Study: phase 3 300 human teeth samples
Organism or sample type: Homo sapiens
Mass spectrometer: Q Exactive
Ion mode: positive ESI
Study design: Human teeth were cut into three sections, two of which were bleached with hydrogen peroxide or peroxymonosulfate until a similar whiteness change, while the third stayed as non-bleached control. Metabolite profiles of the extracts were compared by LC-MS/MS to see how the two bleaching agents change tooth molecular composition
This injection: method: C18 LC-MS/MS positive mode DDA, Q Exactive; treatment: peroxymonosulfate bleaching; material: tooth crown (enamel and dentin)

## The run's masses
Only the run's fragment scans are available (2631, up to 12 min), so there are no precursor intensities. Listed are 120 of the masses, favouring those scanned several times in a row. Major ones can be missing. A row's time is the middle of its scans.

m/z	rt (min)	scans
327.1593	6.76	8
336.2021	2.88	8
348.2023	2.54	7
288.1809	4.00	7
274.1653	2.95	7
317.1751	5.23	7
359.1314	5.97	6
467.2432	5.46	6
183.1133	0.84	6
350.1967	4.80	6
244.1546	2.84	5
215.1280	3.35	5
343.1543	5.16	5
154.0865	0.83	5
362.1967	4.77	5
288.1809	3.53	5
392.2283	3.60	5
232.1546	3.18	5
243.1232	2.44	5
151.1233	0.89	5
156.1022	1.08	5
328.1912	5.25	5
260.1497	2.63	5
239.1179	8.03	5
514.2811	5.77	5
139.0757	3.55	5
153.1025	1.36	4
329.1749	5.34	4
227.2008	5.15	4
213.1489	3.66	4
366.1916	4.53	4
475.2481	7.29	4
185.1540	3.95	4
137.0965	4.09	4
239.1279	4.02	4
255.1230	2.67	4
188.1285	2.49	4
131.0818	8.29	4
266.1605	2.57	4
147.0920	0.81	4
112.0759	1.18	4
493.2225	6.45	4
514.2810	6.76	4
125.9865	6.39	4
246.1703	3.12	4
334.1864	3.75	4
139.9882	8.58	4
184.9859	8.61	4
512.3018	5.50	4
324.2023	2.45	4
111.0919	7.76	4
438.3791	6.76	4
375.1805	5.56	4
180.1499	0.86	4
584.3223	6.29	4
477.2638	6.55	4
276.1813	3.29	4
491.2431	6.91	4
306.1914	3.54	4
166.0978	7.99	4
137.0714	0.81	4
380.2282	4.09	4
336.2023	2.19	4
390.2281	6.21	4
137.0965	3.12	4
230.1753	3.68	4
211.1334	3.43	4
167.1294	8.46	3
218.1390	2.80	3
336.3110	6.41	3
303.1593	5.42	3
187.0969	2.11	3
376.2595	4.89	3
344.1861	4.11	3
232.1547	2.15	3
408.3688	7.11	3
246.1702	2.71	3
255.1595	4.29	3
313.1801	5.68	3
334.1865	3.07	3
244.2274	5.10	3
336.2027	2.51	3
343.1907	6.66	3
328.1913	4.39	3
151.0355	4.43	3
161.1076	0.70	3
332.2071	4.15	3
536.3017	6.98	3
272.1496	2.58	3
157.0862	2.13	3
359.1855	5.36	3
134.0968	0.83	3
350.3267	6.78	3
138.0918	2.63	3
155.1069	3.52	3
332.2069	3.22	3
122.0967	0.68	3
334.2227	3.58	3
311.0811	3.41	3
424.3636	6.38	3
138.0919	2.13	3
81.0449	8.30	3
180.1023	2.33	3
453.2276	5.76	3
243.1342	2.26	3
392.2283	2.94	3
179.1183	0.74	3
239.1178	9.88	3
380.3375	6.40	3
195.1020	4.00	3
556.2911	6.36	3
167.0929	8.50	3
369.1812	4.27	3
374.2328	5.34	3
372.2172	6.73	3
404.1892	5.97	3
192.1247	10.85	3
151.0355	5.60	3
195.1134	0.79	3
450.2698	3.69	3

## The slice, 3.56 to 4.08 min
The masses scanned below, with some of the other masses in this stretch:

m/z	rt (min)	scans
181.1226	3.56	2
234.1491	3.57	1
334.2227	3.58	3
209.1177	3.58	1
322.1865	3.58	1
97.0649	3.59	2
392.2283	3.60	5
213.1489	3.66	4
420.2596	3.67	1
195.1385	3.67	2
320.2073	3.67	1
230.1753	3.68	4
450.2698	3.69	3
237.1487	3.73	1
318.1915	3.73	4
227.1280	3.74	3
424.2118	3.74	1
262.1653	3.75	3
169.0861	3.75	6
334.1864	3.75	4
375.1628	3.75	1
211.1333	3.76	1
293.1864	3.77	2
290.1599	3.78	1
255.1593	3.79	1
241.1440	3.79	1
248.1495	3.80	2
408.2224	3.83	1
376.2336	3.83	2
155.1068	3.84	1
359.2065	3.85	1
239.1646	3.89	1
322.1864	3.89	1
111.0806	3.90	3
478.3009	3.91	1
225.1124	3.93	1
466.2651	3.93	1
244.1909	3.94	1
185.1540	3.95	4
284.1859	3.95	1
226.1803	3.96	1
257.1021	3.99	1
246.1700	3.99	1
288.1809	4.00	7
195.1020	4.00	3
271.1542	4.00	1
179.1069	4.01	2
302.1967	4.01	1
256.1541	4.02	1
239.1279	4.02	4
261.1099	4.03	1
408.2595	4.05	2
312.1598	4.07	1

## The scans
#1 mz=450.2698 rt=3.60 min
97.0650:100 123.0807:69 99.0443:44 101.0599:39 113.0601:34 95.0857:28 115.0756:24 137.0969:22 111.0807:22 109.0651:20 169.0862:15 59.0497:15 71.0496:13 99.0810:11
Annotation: Likely formula C21H36O9 ([M+NH4]+, ion C21H40NO9+). Estimated probability 0.96.
Fragment ions:
  169.0862 = C9H13O3+
  137.0969 = C9H13O+
  115.0756 = C6H11O2+
  113.0601 = C6H9O2+
  111.0807 = C7H11O+
  109.0651 = C7H9O+
  101.0599 = C5H9O2+
  99.0810 = C6H11O+
  99.0443 = C5H7O2+
  97.0650 = C6H9O+
  95.0857 = C7H11+
  71.0496 = C4H7O+
  59.0497 = C3H7O+

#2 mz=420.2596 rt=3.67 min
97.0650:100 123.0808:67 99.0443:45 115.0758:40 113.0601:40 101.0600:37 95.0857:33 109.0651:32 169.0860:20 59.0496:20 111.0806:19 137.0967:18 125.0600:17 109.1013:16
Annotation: Likely formula C20H34O8 ([M+NH4]+, ion C20H38NO8+). Estimated probability 0.93.
Fragment ions:
  169.0860 = C9H13O3+
  137.0967 = C9H13O+
  125.0600 = C7H9O2+
  115.0758 = C6H11O2+
  113.0601 = C6H9O2+
  111.0806 = C7H11O+
  109.1013 = C8H13+
  109.0651 = C7H9O+
  101.0600 = C5H9O2+
  99.0443 = C5H7O2+
  97.0650 = C6H9O+
  95.0857 = C7H11+
  59.0496 = C3H7O+

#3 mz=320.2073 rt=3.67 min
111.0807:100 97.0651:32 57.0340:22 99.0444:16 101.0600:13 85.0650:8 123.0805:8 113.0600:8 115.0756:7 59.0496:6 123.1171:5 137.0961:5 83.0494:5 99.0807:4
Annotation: Likely formula C15H26O6 ([M+NH4]+, ion C15H30NO6+). Estimated probability 0.97.
Fragment ions:
  137.0961 = C9H13O+
  123.1171 = C9H15+ (loss of C6H15NO6)
  115.0756 = C6H11O2+
  113.0600 = C6H9O2+
  111.0807 = C7H11O+
  101.0600 = C5H9O2+
  99.0807 = C6H11O+
  99.0444 = C5H7O2+
  97.0651 = C6H9O+
  85.0650 = C5H9O+
  83.0494 = C5H7O+
  59.0496 = C3H7O+
  57.0340 = C3H5O+

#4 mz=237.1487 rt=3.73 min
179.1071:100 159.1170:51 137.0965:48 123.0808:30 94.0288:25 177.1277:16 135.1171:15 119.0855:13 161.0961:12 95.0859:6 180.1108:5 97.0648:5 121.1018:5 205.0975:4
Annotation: Ion formula C14H21O3+; adduct and structure open. Estimated probability 1.00.
Fragment ions:
  179.1071 = C11H15O2+ (loss of C3H6O)
  177.1277 = C12H17O+ (loss of C2H4O2)
  161.0961 = C11H13O+ (loss of C3H8O2)
  159.1170 = C12H15+ (loss of C2H6O3)
  137.0965 = C9H13O+ (loss of C5H8O2)
  135.1171 = C10H15+ (loss of C4H6O3)
  121.1018 = C9H13+ (loss of C5H8O3)
  119.0855 = C9H11+ (loss of C5H10O3)
  97.0648 = C6H9O+ (loss of C8H12O2)
  95.0859 = C7H11+ (loss of C7H10O3)

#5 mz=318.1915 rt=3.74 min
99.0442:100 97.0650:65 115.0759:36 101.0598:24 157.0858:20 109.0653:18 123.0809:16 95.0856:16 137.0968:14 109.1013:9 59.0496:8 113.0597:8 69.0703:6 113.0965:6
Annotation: Likely formula C15H24O6 ([M+NH4]+, ion C15H28NO6+). Estimated probability 0.89.
Ranked candidates for C15H24O6 [M+NH4]+:
  CC=COC1C(C2COC(C)(C)O2)OC2OC(C)(C)OC21: 0.11
  not listed: 0.89
Fragment ions:
  157.0858 = C8H13O3+ (loss of C7H15NO3)
  137.0968 = C9H13O+ (loss of C6H15NO5)
  115.0759 = C6H11O2+
  113.0965 = C7H13O+
  113.0597 = C6H9O2+
  109.1013 = C8H13+
  109.0653 = C7H9O+
  101.0598 = C5H9O2+
  99.0442 = C5H7O2+
  97.0650 = C6H9O+
  95.0856 = C7H11+
  69.0703 = C5H9+
  59.0496 = C3H7O+

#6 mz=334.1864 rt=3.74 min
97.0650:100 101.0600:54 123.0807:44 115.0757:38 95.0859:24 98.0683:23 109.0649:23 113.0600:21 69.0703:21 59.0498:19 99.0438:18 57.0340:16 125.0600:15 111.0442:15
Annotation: Likely formula C15H24O7 ([M+NH4]+, ion C15H28NO7+). Estimated probability 0.88.
Fragment ions:
  125.0600 = C7H9O2+
  115.0757 = C6H11O2+
  113.0600 = C6H9O2+
  111.0442 = C6H7O2+
  109.0649 = C7H9O+
  101.0600 = C5H9O2+
  99.0438 = C5H7O2+
  97.0650 = C6H9O+
  95.0859 = C7H11+
  69.0703 = C5H9+
  59.0498 = C3H7O+
  57.0340 = C3H5O+

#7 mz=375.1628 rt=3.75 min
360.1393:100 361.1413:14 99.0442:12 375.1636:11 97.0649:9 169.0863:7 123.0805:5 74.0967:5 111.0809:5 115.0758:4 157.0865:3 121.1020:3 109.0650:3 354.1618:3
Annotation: Tentative formulas, best first: C15H28NaO9+, score 0.56; C21H27O4S+, score 0.33. The first would be C15H28O9 as [M+Na]+. Assuming C15H28NaO9+: fragment formulas: 169.0863 C9H13O3+, 115.0758 C6H11O2+, 111.0809 C7H11O+, 99.0442 C5H7O2+, 97.0649 C6H9O+. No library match.

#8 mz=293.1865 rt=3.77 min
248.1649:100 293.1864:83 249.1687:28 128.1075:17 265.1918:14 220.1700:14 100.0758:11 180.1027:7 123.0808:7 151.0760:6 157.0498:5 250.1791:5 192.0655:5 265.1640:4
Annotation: Tentative composition C16H25N2O3+. Estimated probability 0.68.
Fragment ions:
  293.1864 = precursor
  265.1918 = C15H25N2O2+ (loss of CO)
  248.1649 = C15H22NO2+ (loss of CH3NO)
  220.1700 = C14H22NO+ (loss of C2H3NO2)
  192.0655 = C10H10NO3+ (loss of C6H15N)
  180.1027 = C10H14NO2+ (loss of C6H11NO)
  151.0760 = C9H11O2+ (loss of C7H14N2O)
  128.1075 = C7H14NO+ (loss of C9H11NO2)
  100.0758 = C5H10NO+ (loss of C11H15NO2)

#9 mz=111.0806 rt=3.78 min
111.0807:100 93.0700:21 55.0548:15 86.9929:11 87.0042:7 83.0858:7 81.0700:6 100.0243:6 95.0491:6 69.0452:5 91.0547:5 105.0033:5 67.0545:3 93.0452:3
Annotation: Ion formula C7H11O+; adduct and structure open. Estimated probability 1.00.
Fragment ions:
  111.0807 = precursor
  95.0491 = C6H7O+ (loss of CH4)
  93.0700 = C7H9+ (loss of H2O)
  83.0858 = C6H11+ (loss of CO)
  81.0700 = C6H9+ (loss of CH2O)
  67.0545 = C5H7+ (loss of C2H4O)
  55.0548 = C4H7+ (loss of C3H4O)

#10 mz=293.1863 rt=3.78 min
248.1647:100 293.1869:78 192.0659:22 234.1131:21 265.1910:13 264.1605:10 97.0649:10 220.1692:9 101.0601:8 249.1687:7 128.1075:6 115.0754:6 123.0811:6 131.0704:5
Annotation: Tentative composition C16H25N2O3+. Estimated probability 0.68.
Fragment ions:
  293.1869 = precursor
  265.1910 = C15H25N2O2+ (loss of CO)
  264.1605 = C15H22NO3+ (loss of CH3N)
  248.1647 = C15H22NO2+ (loss of CH3NO)
  234.1131 = C13H16NO3+ (loss of C3H9N)
  220.1692 = C14H22NO+ (loss of C2H3NO2)
  192.0659 = C10H10NO3+ (loss of C6H15N)
  131.0704 = C6H11O3+ (loss of C10H14N2)
  128.1075 = C7H14NO+ (loss of C9H11NO2)
  115.0754 = C6H11O2+ (loss of C10H14N2O)
  101.0601 = C5H9O2+ (loss of C11H16N2O)
  97.0649 = C6H9O+ (loss of C10H16N2O2)

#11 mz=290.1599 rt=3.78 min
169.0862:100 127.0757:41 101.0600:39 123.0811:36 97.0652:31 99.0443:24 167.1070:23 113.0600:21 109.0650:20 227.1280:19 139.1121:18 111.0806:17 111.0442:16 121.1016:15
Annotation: Likely formula C13H20O6 ([M+NH4]+, ion C13H24NO6+). Estimated probability 0.92.
Fragment ions:
  227.1280 = C12H19O4+ (loss of CH5NO2)
  169.0862 = C9H13O3+ (loss of C4H11NO3)
  167.1070 = C10H15O2+ (loss of C3H9NO4)
  139.1121 = C9H15O+ (loss of C4H9NO5)
  127.0757 = C7H11O2+ (loss of C6H13NO4)
  121.1016 = C9H13+ (loss of C4H11NO6)
  113.0600 = C6H9O2+ (loss of C7H15NO4)
  111.0806 = C7H11O+ (loss of C6H13NO5)
  111.0442 = C6H7O2+ (loss of C7H17NO4)
  109.0650 = C7H9O+ (loss of C6H15NO5)
  101.0600 = C5H9O2+ (loss of C8H15NO4)
  99.0443 = C5H7O2+ (loss of C8H17NO4)
  97.0652 = C6H9O+ (loss of C7H15NO5)

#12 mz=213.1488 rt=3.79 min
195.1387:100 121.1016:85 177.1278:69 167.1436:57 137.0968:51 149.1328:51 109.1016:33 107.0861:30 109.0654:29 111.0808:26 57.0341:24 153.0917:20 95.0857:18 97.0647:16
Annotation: Ion formula C12H21O3+; adduct and structure open. Estimated probability 1.00.
Fragment ions:
  195.1387 = C12H19O2+ (loss of H2O)
  177.1278 = C12H17O+ (loss of 2 H2O)
  167.1436 = C11H19O+ (loss of CH2O2)
  153.0917 = C9H13O2+ (loss of C3H8O)
  149.1328 = C11H17+ (loss of CH2O2 + H2O)
  137.0968 = C9H13O+ (loss of C3H8O2)
  121.1016 = C9H13+ (loss of C3H8O3)
  111.0808 = C7H11O+ (loss of C5H10O2)
  109.1016 = C8H13+ (loss of C4H8O3)
  109.0654 = C7H9O+ (loss of C5H12O2)
  107.0861 = C8H11+ (loss of C4H10O3)
  97.0647 = C6H9O+ (loss of C6H12O2)
  95.0857 = C7H11+ (loss of C5H10O3)
  57.0341 = C3H5O+ (loss of C9H16O2)

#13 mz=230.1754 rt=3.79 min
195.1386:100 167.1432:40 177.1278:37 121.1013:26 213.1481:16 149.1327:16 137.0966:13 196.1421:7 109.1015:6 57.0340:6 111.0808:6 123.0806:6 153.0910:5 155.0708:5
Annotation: Likely formula C12H20O3 ([M+NH4]+, ion C12H24NO3+). Estimated probability 0.93. Likely class: Lactones.
Fragment ions:
  195.1386 = C12H19O2+ (loss of H2O + NH3)
  177.1278 = C12H17O+ (loss of 2 H2O + NH3)
  167.1432 = C11H19O+ (loss of CH5NO2)
  153.0910 = C9H13O2+
  149.1327 = C11H17+
  137.0966 = C9H13O+
  121.1013 = C9H13+
  111.0808 = C7H11O+ (loss of C5H13NO2)
  109.1015 = C8H13+ (loss of C4H11NO3)
  57.0340 = C3H5O+ (loss of C9H19NO2)

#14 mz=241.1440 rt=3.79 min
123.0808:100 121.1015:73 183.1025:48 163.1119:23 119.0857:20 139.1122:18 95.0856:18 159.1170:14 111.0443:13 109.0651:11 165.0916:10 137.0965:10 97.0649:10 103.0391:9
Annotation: Likely formula C13H20O4 ([M+H]+, ion C13H21O4+). Estimated probability 0.80.
Fragment ions:
  183.1025 = C10H15O3+ (loss of C3H6O)
  165.0916 = C10H13O2+ (loss of C3H8O2)
  163.1119 = C11H15O+ (loss of C2H6O3)
  159.1170 = C12H15+
  139.1122 = C9H15O+ (loss of C4H6O3)
  137.0965 = C9H13O+ (loss of C4H8O3)
  121.1015 = C9H13+ (loss of C4H8O4)
  119.0857 = C9H11+ (loss of C4H10O4)
  111.0443 = C6H7O2+ (loss of C7H14O2)
  109.0651 = C7H9O+ (loss of C6H12O3)
  103.0391 = C4H7O3+ (loss of C9H14O)
  97.0649 = C6H9O+ (loss of C7H12O3)
  95.0856 = C7H11+ (loss of C6H10O4)

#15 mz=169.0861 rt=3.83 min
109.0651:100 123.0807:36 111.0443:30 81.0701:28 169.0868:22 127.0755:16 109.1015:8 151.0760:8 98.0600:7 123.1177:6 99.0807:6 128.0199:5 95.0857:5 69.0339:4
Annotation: Ion formula C9H13O3+; adduct and structure open. Estimated probability 1.00.
Fragment ions:
  169.0868 = precursor
  151.0760 = C9H11O2+ (loss of H2O)
  127.0755 = C7H11O2+ (loss of C2H2O)
  111.0443 = C6H7O2+ (loss of C3H6O)
  109.0651 = C7H9O+ (loss of C2H4O2)
  99.0807 = C6H11O+ (loss of C3H2O2)
  95.0857 = C7H11+ (loss of C2H2O3)
  81.0701 = C6H9+ (loss of C3H4O3)

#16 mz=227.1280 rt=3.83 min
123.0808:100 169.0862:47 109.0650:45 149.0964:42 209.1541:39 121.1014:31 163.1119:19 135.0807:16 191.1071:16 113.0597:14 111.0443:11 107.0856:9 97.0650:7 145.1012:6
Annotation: Ion formula C12H19O4+; adduct and structure open. Estimated probability 1.00.
Fragment ions:
  191.1071 = C12H15O2+ (loss of 2 H2O)
  169.0862 = C9H13O3+ (loss of C3H6O)
  163.1119 = C11H15O+ (loss of CH2O2 + H2O)
  149.0964 = C10H13O+ (loss of C2H6O3)
  145.1012 = C11H13+
  135.0807 = C9H11O+ (loss of C3H8O3)
  121.1014 = C9H13+ (loss of C3H6O4)
  113.0597 = C6H9O2+ (loss of C6H10O2)
  111.0443 = C6H7O2+ (loss of C6H12O2)
  109.0650 = C7H9O+ (loss of C5H10O3)
  107.0856 = C8H11+ (loss of C4H8O4)
  97.0650 = C6H9O+ (loss of C6H10O3)

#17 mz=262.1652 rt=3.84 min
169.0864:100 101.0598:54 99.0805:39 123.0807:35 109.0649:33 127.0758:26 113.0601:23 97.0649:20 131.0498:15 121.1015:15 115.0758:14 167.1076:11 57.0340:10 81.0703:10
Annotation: Likely formula C12H20O5 ([M+NH4]+, ion C12H24NO5+). Estimated probability 0.94.
Fragment ions:
  169.0864 = C9H13O3+
  167.1076 = C10H15O2+
  131.0498 = C9H7O+
  127.0758 = C7H11O2+ (loss of C5H13NO3)
  121.1015 = C9H13+
  115.0758 = C6H11O2+ (loss of C6H13NO3)
  113.0601 = C6H9O2+ (loss of C6H15NO3)
  109.0649 = C7H9O+
  101.0598 = C5H9O2+ (loss of C7H15NO3)
  99.0805 = C6H11O+ (loss of C6H13NO4)
  97.0649 = C6H9O+ (loss of C6H15NO4)
  81.0703 = C6H9+ (loss of C6H15NO5)
  57.0340 = C3H5O+

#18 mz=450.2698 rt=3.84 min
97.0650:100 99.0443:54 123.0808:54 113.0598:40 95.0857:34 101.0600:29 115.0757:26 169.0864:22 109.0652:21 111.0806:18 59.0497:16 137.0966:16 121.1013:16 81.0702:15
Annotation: Likely formula C21H36O9 ([M+NH4]+, ion C21H40NO9+). Estimated probability 0.96.
Fragment ions:
  169.0864 = C9H13O3+
  137.0966 = C9H13O+
  121.1013 = C9H13+
  115.0757 = C6H11O2+
  113.0598 = C6H9O2+
  111.0806 = C7H11O+
  109.0652 = C7H9O+
  101.0600 = C5H9O2+
  99.0443 = C5H7O2+
  97.0650 = C6H9O+
  95.0857 = C7H11+
  81.0702 = C6H9+
  59.0497 = C3H7O+

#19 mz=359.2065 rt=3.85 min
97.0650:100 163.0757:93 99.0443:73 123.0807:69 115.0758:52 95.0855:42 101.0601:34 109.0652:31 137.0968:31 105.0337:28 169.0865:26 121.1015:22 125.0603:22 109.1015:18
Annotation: Ion formula C18H31O7+; adduct and structure open. Estimated probability 0.90.
Fragment ions:
  169.0865 = C9H13O3+ (loss of C9H18O4)
  163.0757 = C10H11O2+
  137.0968 = C9H13O+
  125.0603 = C7H9O2+
  121.1015 = C9H13+
  115.0758 = C6H11O2+
  109.1015 = C8H13+
  109.0652 = C7H9O+
  105.0337 = C7H5O+
  101.0601 = C5H9O2+
  99.0443 = C5H7O2+
  97.0650 = C6H9O+
  95.0855 = C7H11+

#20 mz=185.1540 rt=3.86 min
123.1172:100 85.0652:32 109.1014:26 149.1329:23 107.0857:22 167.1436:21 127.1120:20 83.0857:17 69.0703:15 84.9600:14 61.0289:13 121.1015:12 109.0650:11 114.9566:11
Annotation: Likely formula C11H20O2 ([M+H]+, ion C11H21O2+). Estimated probability 0.95.
Ranked candidates for C11H20O2 [M+H]+:
  undecane-2,9-dione, CCC(=O)CCCCCCC(C)=O: 0.10
  CCC(=O)C1(C)CC(O)CC1(C)C: 0.04
  not listed: 0.86
Fragment ions:
  167.1436 = C11H19O+ (loss of H2O)
  149.1329 = C11H17+ (loss of 2 H2O)
  127.1120 = C8H15O+ (loss of C3H6O)
  123.1172 = C9H15+ (loss of C2H6O2)
  121.1015 = C9H13+
  109.1014 = C8H13+ (loss of C3H8O2)
  107.0857 = C8H11+
  85.0652 = C5H9O+ (loss of C6H12O)
  83.0857 = C6H11+ (loss of C5H10O2)
  69.0703 = C5H9+ (loss of C6H12O2)
  61.0289 = C2H5O2+ (loss of C9H16)

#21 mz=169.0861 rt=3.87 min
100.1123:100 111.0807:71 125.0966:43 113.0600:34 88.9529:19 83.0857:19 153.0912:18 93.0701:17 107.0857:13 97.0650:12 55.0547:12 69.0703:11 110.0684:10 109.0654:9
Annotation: Ion formula C9H13O3+; adduct and structure open. Estimated probability 1.00.
Fragment ions:
  125.0966 = C8H13O+ (loss of CO2)
  113.0600 = C6H9O2+ (loss of C3H4O)
  111.0807 = C7H11O+ (loss of C2H2O2)
  109.0654 = C7H9O+ (loss of C2H4O2)
  107.0857 = C8H11+ (loss of CH2O3)
  97.0650 = C6H9O+ (loss of C3H4O2)
  93.0701 = C7H9+ (loss of C2H4O3)
  83.0857 = C6H11+ (loss of C3H2O3)
  69.0703 = C5H9+ (loss of C4H4O3)
  55.0547 = C4H7+ (loss of C5H6O3)

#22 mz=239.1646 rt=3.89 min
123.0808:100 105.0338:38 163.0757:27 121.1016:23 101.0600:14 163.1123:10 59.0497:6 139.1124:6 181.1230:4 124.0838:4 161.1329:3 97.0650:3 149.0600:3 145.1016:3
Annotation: Likely formula C14H22O3 ([M+H]+, ion C14H23O3+). Estimated probability 0.92.
Ranked candidates for C14H22O3 [M+H]+:
  2-[(3S,4R)-4-methyl-2-oxo-3-(3-oxobutyl)cyclohexyl]propanal, CC(=O)CCC1C(=O)C(C(C)C=O)CCC1C: 0.11
  CC(=O)CC=C=C1C(C)(C)CC(O)CC1(C)O: 0.03
  not listed: 0.86
Fragment ions:
  163.1123 = C11H15O+ (loss of C3H8O2)
  139.1124 = C9H15O+ (loss of C5H8O2)
  121.1016 = C9H13+ (loss of C5H10O3)
  105.0338 = C7H5O+
  101.0600 = C5H9O2+ (loss of C9H14O)
  59.0497 = C3H7O+ (loss of C11H16O2)

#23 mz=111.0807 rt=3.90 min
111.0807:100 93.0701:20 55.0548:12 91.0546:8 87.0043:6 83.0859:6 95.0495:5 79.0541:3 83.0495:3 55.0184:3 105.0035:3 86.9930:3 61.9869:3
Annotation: Ion formula C7H11O+; adduct and structure open. Estimated probability 1.00.
Fragment ions:
  111.0807 = precursor
  95.0495 = C6H7O+ (loss of CH4)
  93.0701 = C7H9+ (loss of H2O)
  83.0859 = C6H11+ (loss of CO)
  83.0495 = C5H7O+ (loss of C2H4)
  79.0541 = C6H7+ (loss of CH4O)
  55.0548 = C4H7+ (loss of C3H4O)
  55.0184 = C3H3O+ (loss of C4H8)

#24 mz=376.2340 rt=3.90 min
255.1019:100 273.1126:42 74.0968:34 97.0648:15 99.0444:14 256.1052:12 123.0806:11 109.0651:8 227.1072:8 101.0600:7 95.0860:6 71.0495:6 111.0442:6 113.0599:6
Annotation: Ion formula C18H34NO7+; adduct and structure open. A better scan would help confirm this. Much of the strong signal is not assigned to this ion.

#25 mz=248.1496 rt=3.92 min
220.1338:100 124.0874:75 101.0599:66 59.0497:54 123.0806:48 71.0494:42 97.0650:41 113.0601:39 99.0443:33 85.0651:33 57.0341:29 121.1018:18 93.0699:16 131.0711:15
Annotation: Likely formula C11H18O5 ([M+NH4]+, ion C11H22NO5+). A better scan would help confirm this. Estimated probability 0.84.
Fragment ions:
  131.0711 = C6H11O3+ (loss of C5H11NO2)
  121.1018 = C9H13+
  113.0601 = C6H9O2+ (loss of C5H13NO3)
  101.0599 = C5H9O2+ (loss of C6H13NO3)
  99.0443 = C5H7O2+ (loss of C6H15NO3)
  97.0650 = C6H9O+ (loss of C5H13NO4)
  93.0699 = C7H9+
  85.0651 = C5H9O+ (loss of C6H13NO4)
  71.0494 = C4H7O+ (loss of C7H15NO4)
  59.0497 = C3H7O+ (loss of C8H15NO4)
  57.0341 = C3H5O+ (loss of C8H17NO4)

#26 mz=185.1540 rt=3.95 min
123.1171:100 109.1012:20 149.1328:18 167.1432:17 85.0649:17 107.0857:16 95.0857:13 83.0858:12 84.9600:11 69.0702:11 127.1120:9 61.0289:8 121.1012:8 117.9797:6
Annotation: Likely formula C11H20O2 ([M+H]+, ion C11H21O2+). Estimated probability 0.95.
Ranked candidates for C11H20O2 [M+H]+:
  undecane-2,9-dione, CCC(=O)CCCCCCC(C)=O: 0.10
  CCC(=O)C1(C)CC(O)CC1(C)C: 0.04
  not listed: 0.86
Fragment ions:
  167.1432 = C11H19O+ (loss of H2O)
  149.1328 = C11H17+ (loss of 2 H2O)
  127.1120 = C8H15O+ (loss of C3H6O)
  123.1171 = C9H15+ (loss of C2H6O2)
  121.1012 = C9H13+
  109.1012 = C8H13+ (loss of C3H8O2)
  107.0857 = C8H11+
  95.0857 = C7H11+ (loss of C4H10O2)
  85.0649 = C5H9O+ (loss of C6H12O)
  83.0858 = C6H11+ (loss of C5H10O2)
  69.0702 = C5H9+ (loss of C6H12O2)
  61.0289 = C2H5O2+ (loss of C9H16)

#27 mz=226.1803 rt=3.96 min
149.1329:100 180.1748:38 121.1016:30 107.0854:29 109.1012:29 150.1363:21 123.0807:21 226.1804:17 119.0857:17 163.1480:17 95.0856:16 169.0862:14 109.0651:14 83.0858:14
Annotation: Ion formula C13H24NO2+; adduct and structure open. Estimated probability 0.98.
Fragment ions:
  226.1804 = precursor
  180.1748 = C12H22N+ (loss of CH2O2)
  163.1480 = C12H19+ (loss of CH5NO2)
  149.1329 = C11H17+ (loss of C2H7NO2)
  121.1016 = C9H13+ (loss of C4H11NO2)
  119.0857 = C9H11+
  109.1012 = C8H13+ (loss of C5H11NO2)
  109.0651 = C7H9O+ (loss of C6H15NO)
  107.0854 = C8H11+ (loss of C5H13NO2)
  95.0856 = C7H11+ (loss of C6H13NO2)
  83.0858 = C6H11+ (loss of C7H13NO2)

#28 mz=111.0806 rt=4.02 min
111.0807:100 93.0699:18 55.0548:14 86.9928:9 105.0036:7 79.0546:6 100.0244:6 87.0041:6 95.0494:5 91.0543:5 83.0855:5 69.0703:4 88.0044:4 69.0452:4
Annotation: Ion formula C7H11O+; adduct and structure open. Estimated probability 1.00.
Fragment ions:
  111.0807 = precursor
  95.0494 = C6H7O+ (loss of CH4)
  93.0699 = C7H9+ (loss of H2O)
  83.0855 = C6H11+ (loss of CO)
  79.0546 = C6H7+ (loss of CH4O)
  69.0703 = C5H9+ (loss of C2H2O)
  55.0548 = C4H7+ (loss of C3H4O)

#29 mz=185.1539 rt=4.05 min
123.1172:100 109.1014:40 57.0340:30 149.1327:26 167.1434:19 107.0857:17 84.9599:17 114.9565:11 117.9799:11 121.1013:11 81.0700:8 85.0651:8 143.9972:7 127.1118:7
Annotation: Likely formula C11H20O2 ([M+H]+, ion C11H21O2+). Estimated probability 0.98.
Ranked candidates for C11H20O2 [M+H]+:
  undecane-2,9-dione, CCC(=O)CCCCCCC(C)=O: 0.10
  CCC(=O)C1(C)CC(O)CC1(C)C: 0.04
  not listed: 0.86
Fragment ions:
  167.1434 = C11H19O+ (loss of H2O)
  149.1327 = C11H17+ (loss of 2 H2O)
  127.1118 = C8H15O+ (loss of C3H6O)
  123.1172 = C9H15+ (loss of C2H6O2)
  121.1013 = C9H13+
  109.1014 = C8H13+ (loss of C3H8O2)
  107.0857 = C8H11+
  85.0651 = C5H9O+ (loss of C6H12O)
  81.0700 = C6H9+ (loss of C5H12O2)
  57.0340 = C3H5O+ (loss of C8H16O)

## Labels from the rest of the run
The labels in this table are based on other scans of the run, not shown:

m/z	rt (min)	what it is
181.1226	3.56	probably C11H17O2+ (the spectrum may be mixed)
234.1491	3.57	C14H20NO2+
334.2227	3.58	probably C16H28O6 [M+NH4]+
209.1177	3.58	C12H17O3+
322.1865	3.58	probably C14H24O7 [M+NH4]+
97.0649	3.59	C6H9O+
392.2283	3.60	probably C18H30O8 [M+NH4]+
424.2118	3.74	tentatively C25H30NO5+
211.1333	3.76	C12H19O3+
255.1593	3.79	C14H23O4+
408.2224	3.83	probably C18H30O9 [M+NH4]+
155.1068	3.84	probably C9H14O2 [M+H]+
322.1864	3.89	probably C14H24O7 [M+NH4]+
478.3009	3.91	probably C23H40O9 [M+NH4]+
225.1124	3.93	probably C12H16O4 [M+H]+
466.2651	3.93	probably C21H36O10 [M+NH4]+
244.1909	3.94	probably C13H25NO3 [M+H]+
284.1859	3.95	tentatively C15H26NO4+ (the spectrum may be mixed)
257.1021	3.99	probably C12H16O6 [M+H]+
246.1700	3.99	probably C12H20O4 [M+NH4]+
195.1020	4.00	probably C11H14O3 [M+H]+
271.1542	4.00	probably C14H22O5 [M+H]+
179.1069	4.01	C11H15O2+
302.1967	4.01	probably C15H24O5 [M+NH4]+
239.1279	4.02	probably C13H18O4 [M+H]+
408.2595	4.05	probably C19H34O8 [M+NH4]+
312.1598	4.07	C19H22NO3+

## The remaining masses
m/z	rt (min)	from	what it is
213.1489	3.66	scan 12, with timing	probably [M+H]+ of the molecule that gives 230.1753 (C12H20O3)
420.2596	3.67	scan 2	probably C20H34O8 [M+NH4]+, in a PEG-type series, so probably a contaminant
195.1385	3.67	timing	probably [M+H-H2O]+ of the molecule that gives 230.1753 (C12H20O3)
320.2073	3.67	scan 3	probably C15H26O6 [M+NH4]+
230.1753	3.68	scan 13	probably C12H20O3 [M+NH4]+
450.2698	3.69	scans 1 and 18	probably C21H36O9 [M+NH4]+
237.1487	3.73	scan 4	C14H21O3+
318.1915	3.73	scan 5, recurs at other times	probably C15H24O6 [M+NH4]+ (perhaps background, or a peak's tail)
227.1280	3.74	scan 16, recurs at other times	C12H19O4+ (perhaps background, or a peak's tail)
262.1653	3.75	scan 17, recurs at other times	probably C12H20O5 [M+NH4]+ (perhaps background, or a peak's tail)
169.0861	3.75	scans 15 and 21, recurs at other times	C9H13O3+ (perhaps background, or a peak's tail)
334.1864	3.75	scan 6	probably C15H24O7 [M+NH4]+
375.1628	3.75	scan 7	not assigned
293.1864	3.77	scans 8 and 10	tentatively C16H25N2O3+
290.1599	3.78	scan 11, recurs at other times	probably C13H20O6 [M+NH4]+ (perhaps background, or a peak's tail)
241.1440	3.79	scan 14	probably C13H20O4 [M+H]+
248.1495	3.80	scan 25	probably C11H18O5 [M+NH4]+
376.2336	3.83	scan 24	probably C18H34NO7+ (the spectrum may be mixed), in a PEG-type series, so probably a contaminant
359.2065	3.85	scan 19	C18H31O7+
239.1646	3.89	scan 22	probably C14H22O3 [M+H]+
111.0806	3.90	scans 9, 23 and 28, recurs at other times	C7H11O+ (perhaps background, or a peak's tail)
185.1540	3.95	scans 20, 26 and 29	probably C11H20O2 [M+H]+
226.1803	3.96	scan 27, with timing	probably [M+H-H2O]+ of the molecule that gives 244.1909 (C13H25NO3)
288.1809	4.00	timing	probably [M+NH4]+ of the molecule that gives 271.1542 (C14H22O5)
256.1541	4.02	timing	probably [M+NH4]+ of the molecule that gives 239.1279 (C13H18O4)
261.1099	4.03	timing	probably [M+Na]+ of the molecule that gives 239.1279 (C13H18O4)

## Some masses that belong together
- At 3.68 min, 3 masses probably come from one molecule, C12H20O3: 230.1753 [M+NH4]+, 213.1489 [M+H]+ and 195.1385 [M+H-H2O]+.
- At 3.94 min, 2 masses probably come from one molecule, C13H25NO3: 244.1909 [M+H]+ and 226.1803 [M+H-H2O]+.
- At 4.00 min, 2 masses probably come from one molecule, C14H22O5: 271.1542 [M+H]+ and 288.1809 [M+NH4]+.
- At 4.02 min, 3 masses probably come from one molecule, C13H18O4: 239.1279 [M+H]+, 261.1099 [M+Na]+ and 256.1541 [M+NH4]+.